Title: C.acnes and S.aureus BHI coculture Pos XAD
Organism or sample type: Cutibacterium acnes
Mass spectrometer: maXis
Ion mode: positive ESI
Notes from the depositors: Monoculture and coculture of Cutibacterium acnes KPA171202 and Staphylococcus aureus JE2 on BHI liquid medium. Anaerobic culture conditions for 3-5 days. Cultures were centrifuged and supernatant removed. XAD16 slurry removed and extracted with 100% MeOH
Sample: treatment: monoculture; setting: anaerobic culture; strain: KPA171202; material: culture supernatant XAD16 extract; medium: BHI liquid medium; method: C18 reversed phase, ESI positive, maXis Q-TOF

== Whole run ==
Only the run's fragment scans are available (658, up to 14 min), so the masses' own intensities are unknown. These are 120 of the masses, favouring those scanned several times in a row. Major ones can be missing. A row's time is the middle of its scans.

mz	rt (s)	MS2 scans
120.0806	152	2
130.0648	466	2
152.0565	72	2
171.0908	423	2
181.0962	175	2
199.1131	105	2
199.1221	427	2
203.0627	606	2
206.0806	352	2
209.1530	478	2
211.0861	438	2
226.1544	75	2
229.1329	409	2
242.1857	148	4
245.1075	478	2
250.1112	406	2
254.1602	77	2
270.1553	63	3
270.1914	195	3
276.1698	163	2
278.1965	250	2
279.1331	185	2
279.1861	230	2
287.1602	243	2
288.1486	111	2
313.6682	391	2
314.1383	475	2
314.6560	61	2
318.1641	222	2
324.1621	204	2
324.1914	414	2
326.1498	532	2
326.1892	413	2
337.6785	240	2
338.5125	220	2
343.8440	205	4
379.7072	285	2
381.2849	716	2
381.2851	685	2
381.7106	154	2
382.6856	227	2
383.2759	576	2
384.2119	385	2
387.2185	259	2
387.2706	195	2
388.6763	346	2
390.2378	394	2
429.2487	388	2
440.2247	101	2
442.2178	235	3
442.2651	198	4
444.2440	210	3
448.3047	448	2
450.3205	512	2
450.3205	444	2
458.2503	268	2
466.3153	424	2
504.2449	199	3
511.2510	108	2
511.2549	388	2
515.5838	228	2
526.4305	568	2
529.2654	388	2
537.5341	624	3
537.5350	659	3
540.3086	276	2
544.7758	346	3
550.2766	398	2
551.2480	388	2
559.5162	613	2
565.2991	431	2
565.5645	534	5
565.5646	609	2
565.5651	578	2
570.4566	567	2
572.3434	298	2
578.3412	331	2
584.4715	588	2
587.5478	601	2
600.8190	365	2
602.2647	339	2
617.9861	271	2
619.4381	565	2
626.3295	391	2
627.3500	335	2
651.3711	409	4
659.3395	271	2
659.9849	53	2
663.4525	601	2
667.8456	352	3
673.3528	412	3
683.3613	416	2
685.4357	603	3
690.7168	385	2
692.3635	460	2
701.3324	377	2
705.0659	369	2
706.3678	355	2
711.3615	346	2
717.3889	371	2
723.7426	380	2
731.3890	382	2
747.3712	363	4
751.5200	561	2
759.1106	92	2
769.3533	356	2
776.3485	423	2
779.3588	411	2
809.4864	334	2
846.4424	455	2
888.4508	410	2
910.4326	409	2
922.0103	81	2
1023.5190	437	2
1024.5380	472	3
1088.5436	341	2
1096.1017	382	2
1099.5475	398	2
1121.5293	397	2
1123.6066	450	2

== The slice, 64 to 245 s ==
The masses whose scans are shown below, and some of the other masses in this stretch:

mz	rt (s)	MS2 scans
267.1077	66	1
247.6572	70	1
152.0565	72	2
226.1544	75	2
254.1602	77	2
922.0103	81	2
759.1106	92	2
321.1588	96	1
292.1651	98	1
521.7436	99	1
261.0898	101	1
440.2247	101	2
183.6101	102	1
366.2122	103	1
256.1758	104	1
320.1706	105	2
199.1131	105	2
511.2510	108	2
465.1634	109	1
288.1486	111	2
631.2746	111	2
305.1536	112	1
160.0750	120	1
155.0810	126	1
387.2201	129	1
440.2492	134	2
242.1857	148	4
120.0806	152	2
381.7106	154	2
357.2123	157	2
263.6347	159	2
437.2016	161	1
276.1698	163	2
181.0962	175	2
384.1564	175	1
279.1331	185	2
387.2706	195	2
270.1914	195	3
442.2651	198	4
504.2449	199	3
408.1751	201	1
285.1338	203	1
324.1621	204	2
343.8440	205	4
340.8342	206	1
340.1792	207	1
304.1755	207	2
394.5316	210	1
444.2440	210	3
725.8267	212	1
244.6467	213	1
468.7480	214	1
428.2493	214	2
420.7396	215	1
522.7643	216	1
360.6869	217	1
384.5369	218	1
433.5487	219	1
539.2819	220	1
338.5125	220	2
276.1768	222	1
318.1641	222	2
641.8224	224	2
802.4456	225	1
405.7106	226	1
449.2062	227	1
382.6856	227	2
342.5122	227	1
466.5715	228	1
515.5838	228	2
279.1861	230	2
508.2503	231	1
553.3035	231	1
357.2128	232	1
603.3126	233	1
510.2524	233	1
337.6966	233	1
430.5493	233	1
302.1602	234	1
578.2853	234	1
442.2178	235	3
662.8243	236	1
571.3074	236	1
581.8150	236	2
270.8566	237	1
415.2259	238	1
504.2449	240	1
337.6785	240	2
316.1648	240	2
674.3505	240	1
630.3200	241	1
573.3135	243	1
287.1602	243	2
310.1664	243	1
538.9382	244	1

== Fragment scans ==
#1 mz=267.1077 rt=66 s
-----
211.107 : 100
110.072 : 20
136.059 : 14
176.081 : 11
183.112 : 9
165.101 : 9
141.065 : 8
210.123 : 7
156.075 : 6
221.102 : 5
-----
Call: C11H15N4O4+; most likely C11H14N4O4 as [M+H]+. No structure assigned. Estimated probability 0.83.
Structure candidates for C11H14N4O4 [M+H]+, most likely first:
- O=C1CCC(C(=O)NC(Cc2cnc[nH]2)C(=O)O)N1 22%
- other 78%

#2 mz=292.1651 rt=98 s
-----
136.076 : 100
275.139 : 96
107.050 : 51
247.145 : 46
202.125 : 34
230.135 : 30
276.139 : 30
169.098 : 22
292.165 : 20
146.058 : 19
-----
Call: Mass differences fit NH3 to 275.139, CH3NO to 247.145. No confident formula. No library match.

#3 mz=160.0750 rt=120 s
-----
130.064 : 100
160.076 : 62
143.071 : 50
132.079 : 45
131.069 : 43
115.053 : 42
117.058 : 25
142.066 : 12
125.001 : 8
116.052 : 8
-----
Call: Mass differences fit CO to 132.079, CH2O to 130.064, CH3NO to 115.053. Ion formula probably C10H10NO+. May be an in-source fragment. Estimated probability 0.69.

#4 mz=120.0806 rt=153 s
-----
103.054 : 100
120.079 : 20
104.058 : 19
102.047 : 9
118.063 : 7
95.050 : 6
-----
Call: Mass differences fit NH3 to 103.054. Ion formula C8H10N+; adduct and structure open. This scan alone may not settle the call. Estimated probability 0.97.

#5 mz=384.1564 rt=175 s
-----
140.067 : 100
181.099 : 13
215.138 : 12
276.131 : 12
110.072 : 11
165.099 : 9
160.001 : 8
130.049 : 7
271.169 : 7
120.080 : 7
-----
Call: Small ions: 120.080 C8H10N+. No confident formula. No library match.

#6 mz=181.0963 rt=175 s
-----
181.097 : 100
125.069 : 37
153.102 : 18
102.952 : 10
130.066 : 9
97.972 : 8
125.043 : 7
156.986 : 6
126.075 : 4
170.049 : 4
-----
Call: Mass differences fit CO to 153.102. Ion formula C9H13N2O2+; adduct and structure open. This scan alone may not settle the call.

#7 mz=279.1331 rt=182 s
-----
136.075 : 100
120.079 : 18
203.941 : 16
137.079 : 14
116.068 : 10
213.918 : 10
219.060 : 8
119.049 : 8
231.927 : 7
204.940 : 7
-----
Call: C14H19N2O4+; most likely C14H18N2O4 as [M+H]+. No structure assigned. Estimated probability 0.78.

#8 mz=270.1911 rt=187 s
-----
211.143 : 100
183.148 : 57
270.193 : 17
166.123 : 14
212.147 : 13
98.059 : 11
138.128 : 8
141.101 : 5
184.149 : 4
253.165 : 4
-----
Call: Tentatively cyclo(L-Leu-Arg), CC(C)CC1NC(=O)C(CCCNC(=N)N)NC1=O or a related isomer (C12H23N5O2, [M+H]+). Estimated probability 0.51. Likely class: Carboxylic acids and derivatives.
Structure candidates for C12H23N5O2 [M+H]+, most likely first:
- cyclo(L-Leu-Arg), CC(C)CC1NC(=O)C(CCCNC(=N)N)NC1=O 36%
- CCC(C)C1NC(=O)C(CCCNC(=N)N)NC1=O (in silico) 8%
- other 56%

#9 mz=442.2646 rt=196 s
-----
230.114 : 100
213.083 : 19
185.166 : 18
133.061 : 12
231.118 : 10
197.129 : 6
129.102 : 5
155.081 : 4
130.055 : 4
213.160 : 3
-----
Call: C20H36N5O6+; most likely C20H35N5O6 as [M+H]+. No structure assigned. This scan alone may not settle the call. Estimated probability 0.75.
Structure candidates for C20H35N5O6 [M+H]+, most likely first:
- CCC(C)C(N)C(=O)NC(C(=O)N1CCCC1C(=O)NC(CC(N)=O)C(=O)O)C(C)C (in silico) 8%
- CC(C)CC(N)C(=O)NC(C(=O)N1CCCC1C(=O)NC(CC(N)=O)C(=O)O)C(C)C (in silico) 4%
- other 88%

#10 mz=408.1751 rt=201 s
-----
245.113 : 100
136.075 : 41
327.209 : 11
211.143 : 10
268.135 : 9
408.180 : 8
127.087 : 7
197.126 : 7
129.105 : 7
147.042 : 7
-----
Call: C19H26N3O7+; most likely C19H25N3O7 as [M+H]+. No structure assigned. Estimated probability 0.79.
Structure candidates for C19H25N3O7 [M+H]+, most likely first:
- Tyr-Pro-Glu, NC(Cc1ccc(O)cc1)C(=O)N1CCCC1C(=O)NC(CCC(=O)O)C(=O)O 15%
- Tyr-Glu-Pro, NC(Cc1ccc(O)cc1)C(=O)NC(CCC(=O)O)C(=O)N1CCCC1C(=O)O 3%
- other 82%

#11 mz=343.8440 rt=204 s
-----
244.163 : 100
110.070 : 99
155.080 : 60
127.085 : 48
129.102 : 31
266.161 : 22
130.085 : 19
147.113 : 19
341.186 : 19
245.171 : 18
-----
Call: Small ions: 130.085 C6H12NO2+, 129.102 C6H13N2O+, 110.070 C5H8N3+. Often a marker: 110.070 (histidine immonium); isomers are possible. No confident formula. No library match.

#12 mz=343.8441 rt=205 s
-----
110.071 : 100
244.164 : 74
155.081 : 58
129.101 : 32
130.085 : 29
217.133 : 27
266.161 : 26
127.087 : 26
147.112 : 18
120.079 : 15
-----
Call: Small ions: 130.085 C6H12NO2+, 129.101 C6H13N2O+, 110.071 C5H8N3+. Often a marker: 110.071 (histidine immonium); isomers are possible. No confident formula. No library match.

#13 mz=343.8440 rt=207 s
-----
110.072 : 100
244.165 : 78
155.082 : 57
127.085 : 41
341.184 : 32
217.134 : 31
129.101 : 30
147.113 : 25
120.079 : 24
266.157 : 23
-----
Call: Small ions: 129.101 C6H13N2O+. No confident formula. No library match.

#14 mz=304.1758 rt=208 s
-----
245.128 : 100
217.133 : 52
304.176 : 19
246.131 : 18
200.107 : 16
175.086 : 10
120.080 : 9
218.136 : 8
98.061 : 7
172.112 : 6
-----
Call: [M+H]+ of C15H21N5O2; probably N=C(N)NCCCC1NC(=O)C(Cc2ccccc2)NC1=O or a near isomer. Estimated probability 0.75.

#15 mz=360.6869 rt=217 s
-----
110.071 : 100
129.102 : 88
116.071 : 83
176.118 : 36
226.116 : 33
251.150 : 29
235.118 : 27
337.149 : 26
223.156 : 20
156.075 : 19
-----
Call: Small ions: 129.102 C6H13N2O+, 116.071 C5H10NO2+, 110.071 C5H8N3+. Often a marker: 110.071 (histidine immonium); isomers are possible. No confident formula. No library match.

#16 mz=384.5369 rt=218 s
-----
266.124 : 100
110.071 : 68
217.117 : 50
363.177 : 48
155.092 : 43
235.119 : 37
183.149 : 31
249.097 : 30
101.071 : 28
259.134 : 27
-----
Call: Small ions: 155.092 C6H11N4O+, 110.071 C5H8N3+. Often a marker: 110.071 (histidine immonium); isomers are possible. No confident formula. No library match.

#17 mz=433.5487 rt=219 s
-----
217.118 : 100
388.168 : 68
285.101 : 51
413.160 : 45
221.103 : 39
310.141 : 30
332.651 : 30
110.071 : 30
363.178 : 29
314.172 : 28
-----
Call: Small ions: 110.071 C5H8N3+. Often a marker: 110.071 (histidine immonium); isomers are possible. No confident formula. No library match.

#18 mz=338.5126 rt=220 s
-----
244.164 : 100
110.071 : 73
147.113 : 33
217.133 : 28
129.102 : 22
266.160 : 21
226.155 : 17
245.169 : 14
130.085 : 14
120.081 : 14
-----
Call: Small ions: 130.085 C6H12NO2+, 129.102 C6H13N2O+, 110.071 C5H8N3+. Often a marker: 110.071 (histidine immonium); isomers are possible. No confident formula. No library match.

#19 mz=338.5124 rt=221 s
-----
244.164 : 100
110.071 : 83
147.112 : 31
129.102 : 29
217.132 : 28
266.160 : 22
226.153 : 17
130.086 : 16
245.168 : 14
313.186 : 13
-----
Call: Small ions: 130.086 C6H12NO2+, 129.102 C6H13N2O+, 110.071 C5H8N3+. Often a marker: 110.071 (histidine immonium); isomers are possible. No confident formula. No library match.

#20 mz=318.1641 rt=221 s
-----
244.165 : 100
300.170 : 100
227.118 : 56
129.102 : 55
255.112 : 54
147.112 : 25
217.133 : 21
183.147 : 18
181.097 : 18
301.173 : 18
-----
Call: Mass differences fit C2H2O3 to 244.165. Small ions: 147.112 C6H15N2O2+, 129.102 C6H13N2O+. No confident formula. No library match.

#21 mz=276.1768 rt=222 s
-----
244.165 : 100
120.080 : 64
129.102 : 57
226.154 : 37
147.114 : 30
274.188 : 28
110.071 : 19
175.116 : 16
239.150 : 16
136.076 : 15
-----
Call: Small ions: 120.080 C8H10N+. Often a marker: 120.080 (phenylalanine immonium); isomers are possible. No confident formula. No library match.

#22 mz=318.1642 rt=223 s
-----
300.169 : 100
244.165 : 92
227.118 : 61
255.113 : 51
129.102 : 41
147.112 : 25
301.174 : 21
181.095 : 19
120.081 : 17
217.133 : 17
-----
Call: Small ions: 147.112 C6H15N2O2+, 129.102 C6H13N2O+. No confident formula. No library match.

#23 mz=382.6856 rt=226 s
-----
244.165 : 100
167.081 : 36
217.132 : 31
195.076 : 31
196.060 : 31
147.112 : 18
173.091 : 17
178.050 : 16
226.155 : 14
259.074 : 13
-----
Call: Small ions: 173.091 C7H13N2O3+, 167.081 C8H11N2O2+, 147.112 C6H15N2O2+. No confident formula. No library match.

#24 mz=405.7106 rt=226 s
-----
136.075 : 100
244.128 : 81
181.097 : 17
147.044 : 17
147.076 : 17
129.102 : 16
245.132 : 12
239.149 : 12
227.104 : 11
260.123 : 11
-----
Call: Small ions: 147.076 C5H11N2O3+, 136.075 C8H10NO+, 129.102 C6H13N2O+. Often a marker: 136.075 (tyrosine immonium); isomers are possible. No confident formula. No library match.

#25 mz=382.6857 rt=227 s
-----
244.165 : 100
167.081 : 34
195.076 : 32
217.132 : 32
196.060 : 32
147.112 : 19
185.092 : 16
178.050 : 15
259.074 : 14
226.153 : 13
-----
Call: Small ions: 167.081 C8H11N2O2+, 147.112 C6H15N2O2+. No confident formula. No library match.

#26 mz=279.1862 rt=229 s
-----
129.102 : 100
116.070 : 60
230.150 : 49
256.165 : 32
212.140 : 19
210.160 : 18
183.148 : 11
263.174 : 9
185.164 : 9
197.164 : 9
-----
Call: Small ions: 129.102 C6H13N2O+, 116.070 C5H10NO2+. No confident formula. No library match.

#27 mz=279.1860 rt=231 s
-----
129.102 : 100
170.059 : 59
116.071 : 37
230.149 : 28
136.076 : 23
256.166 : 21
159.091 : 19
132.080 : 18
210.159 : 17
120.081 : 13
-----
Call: Small ions: 159.091 C10H11N2+, 132.080 C9H10N+, 129.102 C6H13N2O+. Often a marker: 159.091 (tryptophan immonium); isomers are possible. No confident formula. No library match.

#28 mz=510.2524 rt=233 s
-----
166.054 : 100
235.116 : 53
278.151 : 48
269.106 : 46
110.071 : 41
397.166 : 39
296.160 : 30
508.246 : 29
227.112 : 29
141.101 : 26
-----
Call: Small ions: 141.101 C7H13N2O+. No confident formula. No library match.

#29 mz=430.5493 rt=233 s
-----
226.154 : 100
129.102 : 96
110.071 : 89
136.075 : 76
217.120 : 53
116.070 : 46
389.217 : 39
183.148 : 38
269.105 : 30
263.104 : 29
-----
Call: Small ions: 136.075 C8H10NO+, 129.102 C6H13N2O+, 116.070 C5H10NO2+. Often a marker: 136.075 (tyrosine immonium); isomers are possible. No confident formula. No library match.

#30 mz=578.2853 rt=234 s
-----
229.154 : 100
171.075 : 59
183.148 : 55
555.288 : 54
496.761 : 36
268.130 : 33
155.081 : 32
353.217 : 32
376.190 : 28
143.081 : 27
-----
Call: Ion formula probably C24H44N5O9S+. This scan alone may not settle the call. Estimated probability 0.72.

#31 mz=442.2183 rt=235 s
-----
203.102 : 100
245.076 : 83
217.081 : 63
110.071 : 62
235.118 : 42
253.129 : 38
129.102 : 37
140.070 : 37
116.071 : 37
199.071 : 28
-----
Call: Small ions: 140.070 C7H10NO2+, 129.102 C6H13N2O+. No confident formula. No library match.

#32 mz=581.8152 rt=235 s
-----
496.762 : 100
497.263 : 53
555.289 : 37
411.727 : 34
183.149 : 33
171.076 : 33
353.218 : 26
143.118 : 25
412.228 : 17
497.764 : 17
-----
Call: Small ions: 171.076 C7H11N2O3+, 143.118 C7H15N2O+. No confident formula. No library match.

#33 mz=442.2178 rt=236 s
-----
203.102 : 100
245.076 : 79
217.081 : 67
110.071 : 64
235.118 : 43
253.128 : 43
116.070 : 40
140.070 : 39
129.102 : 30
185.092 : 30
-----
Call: Small ions: 140.070 C7H10NO2+, 129.102 C6H13N2O+, 116.070 C5H10NO2+, 110.071 C5H8N3+. Often a marker: 110.071 (histidine immonium); isomers are possible. No confident formula. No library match.

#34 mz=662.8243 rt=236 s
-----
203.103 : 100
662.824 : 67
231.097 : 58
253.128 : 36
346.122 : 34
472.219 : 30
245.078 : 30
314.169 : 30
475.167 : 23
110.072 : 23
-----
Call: No confident formula. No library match.

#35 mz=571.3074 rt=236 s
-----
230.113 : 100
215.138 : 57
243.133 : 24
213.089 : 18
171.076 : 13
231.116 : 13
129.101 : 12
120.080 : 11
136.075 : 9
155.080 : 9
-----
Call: Ion formula probably C25H43N6O9+. Estimated probability 0.57.
Structure candidates for C25H42N6O9 [M+H]+, most likely first:
- CCC(C)C(NC(=O)C(N)CCC(=O)O)C(=O)NC(C(=O)N1CCCC1C(=O)NC(CC(N)=O)C(=O)O)C(C)C 29%
- other 71%

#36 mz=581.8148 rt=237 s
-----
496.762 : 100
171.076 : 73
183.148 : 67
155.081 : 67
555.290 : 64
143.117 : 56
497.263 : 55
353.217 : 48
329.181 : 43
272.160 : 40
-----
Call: Small ions: 171.076 C7H11N2O3+, 155.081 C7H11N2O2+, 143.117 C7H15N2O+. No confident formula. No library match.

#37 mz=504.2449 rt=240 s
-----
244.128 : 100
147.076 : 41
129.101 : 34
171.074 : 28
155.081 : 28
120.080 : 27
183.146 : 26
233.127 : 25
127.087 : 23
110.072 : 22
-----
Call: Small ions: 155.081 C7H11N2O2+, 120.080 C8H10N+. Often a marker: 120.080 (phenylalanine immonium); isomers are possible. No confident formula. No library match.

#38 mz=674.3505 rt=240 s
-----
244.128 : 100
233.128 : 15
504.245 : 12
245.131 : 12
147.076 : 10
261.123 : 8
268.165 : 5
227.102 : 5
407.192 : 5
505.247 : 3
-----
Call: Tentatively CC(N)C(=O)NC(C(=O)N1CCCC1C(=O)NC(Cc1ccc(O)cc1)C(=O)N1CCCC1C(=O)NC(CCC(N)=O)C(=O)O)C(C)C or a related isomer (C32H47N7O9, [M+H]+). Estimated probability 0.51.

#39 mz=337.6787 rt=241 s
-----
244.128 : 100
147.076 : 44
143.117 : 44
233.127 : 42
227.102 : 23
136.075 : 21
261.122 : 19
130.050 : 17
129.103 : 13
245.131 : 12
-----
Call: Small ions: 136.075 C8H10NO+, 130.050 C5H8NO3+. Often a marker: 136.075 (tyrosine immonium); isomers are possible. No confident formula. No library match.

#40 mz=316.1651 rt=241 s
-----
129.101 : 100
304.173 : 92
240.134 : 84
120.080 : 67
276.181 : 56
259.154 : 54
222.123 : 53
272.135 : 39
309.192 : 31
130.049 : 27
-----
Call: Small ions: 130.049 C5H8NO3+, 129.101 C6H13N2O+, 120.080 C8H10N+. Often a marker: 120.080 (phenylalanine immonium); isomers are possible. No confident formula. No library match.

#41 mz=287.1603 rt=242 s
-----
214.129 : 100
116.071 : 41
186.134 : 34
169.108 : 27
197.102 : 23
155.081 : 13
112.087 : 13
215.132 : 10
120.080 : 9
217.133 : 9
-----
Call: Small ions: 169.108 C7H13N4O+, 155.081 C7H11N2O2+, 120.080 C8H10N+, 116.071 C5H10NO2+, 112.087 C5H10N3+. No confident formula. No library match.

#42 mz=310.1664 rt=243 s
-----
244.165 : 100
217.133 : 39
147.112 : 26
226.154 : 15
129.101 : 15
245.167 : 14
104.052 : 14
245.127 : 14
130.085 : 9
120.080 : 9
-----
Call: Small ions: 130.085 C6H12NO2+, 129.101 C6H13N2O+, 120.080 C8H10N+. No confident formula. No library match.

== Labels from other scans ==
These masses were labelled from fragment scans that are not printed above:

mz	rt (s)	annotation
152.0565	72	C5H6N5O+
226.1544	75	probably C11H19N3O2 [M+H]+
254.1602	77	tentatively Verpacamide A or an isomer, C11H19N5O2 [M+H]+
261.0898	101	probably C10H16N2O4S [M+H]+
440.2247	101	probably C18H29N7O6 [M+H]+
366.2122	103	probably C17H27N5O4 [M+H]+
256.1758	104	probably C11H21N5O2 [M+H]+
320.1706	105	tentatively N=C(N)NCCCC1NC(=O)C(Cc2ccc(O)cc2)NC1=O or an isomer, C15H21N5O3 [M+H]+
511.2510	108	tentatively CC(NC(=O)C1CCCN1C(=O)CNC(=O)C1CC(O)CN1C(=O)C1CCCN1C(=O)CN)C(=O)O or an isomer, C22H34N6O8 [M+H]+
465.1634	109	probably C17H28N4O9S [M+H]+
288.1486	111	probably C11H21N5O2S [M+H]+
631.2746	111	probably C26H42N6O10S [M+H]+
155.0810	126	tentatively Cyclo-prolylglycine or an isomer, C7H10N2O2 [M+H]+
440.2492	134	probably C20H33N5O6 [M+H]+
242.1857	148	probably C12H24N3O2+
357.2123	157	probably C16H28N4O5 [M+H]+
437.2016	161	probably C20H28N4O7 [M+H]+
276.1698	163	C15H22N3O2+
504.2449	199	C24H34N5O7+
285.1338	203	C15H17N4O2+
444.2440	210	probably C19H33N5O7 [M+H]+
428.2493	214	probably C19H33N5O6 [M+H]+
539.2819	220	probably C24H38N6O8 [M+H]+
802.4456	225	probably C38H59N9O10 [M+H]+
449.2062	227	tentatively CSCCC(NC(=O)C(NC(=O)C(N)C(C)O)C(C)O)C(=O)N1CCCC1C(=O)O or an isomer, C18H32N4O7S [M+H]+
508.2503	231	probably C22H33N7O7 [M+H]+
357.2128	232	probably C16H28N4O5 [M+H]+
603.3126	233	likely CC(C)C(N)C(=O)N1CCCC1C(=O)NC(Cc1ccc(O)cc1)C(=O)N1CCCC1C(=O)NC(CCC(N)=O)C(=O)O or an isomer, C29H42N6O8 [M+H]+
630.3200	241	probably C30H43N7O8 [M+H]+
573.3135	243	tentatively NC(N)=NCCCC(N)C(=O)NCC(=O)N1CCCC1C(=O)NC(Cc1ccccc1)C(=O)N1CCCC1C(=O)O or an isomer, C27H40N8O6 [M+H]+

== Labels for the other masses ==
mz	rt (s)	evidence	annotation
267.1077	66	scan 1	probably C11H14N4O4 [M+H]+
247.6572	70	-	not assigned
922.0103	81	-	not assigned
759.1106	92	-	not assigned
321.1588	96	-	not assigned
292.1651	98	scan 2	not assigned
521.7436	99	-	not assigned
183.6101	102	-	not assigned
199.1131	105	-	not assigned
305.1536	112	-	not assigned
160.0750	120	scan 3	tentatively C10H10NO+
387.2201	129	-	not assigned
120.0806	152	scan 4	probably C8H10N+
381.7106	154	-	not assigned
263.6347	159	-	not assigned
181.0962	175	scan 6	probably C9H13N2O2+
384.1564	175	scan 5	not assigned
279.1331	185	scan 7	probably C14H18N2O4 [M+H]+
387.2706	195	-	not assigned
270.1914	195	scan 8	tentatively cyclo(L-Leu-Arg) or an isomer, C12H23N5O2 [M+H]+
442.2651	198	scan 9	probably C20H35N5O6 [M+H]+
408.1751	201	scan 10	probably C19H25N3O7 [M+H]+
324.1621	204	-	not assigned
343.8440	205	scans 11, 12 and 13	not assigned
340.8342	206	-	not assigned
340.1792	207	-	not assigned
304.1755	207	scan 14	likely N=C(N)NCCCC1NC(=O)C(Cc2ccccc2)NC1=O or an isomer, C15H21N5O2 [M+H]+
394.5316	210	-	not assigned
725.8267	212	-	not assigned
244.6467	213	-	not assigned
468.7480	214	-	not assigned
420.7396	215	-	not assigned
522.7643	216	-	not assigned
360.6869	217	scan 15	not assigned
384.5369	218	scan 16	not assigned
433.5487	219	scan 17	not assigned
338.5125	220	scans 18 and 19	not assigned
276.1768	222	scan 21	not assigned
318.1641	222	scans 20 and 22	not assigned
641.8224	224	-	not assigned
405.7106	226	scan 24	not assigned
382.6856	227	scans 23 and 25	not assigned
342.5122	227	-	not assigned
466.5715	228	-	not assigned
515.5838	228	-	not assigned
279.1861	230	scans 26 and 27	not assigned
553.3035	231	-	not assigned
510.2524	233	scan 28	not assigned
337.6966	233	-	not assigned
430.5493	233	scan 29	not assigned
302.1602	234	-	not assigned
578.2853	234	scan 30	tentatively C24H44N5O9S+
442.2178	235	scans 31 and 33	not assigned
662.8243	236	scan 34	not assigned
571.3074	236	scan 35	tentatively C25H43N6O9+
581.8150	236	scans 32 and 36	not assigned
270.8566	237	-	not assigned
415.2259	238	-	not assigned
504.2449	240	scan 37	not assigned
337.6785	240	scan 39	not assigned
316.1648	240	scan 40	not assigned
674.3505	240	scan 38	tentatively CC(N)C(=O)NC(C(=O)N1CCCC1C(=O)NC(Cc1ccc(O)cc1)C(=O)N1CCCC1C(=O)NC(CCC(N)=O)C(=O)O)C(C)C or an isomer, C32H47N7O9 [M+H]+
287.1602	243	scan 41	not assigned
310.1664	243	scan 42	not assigned
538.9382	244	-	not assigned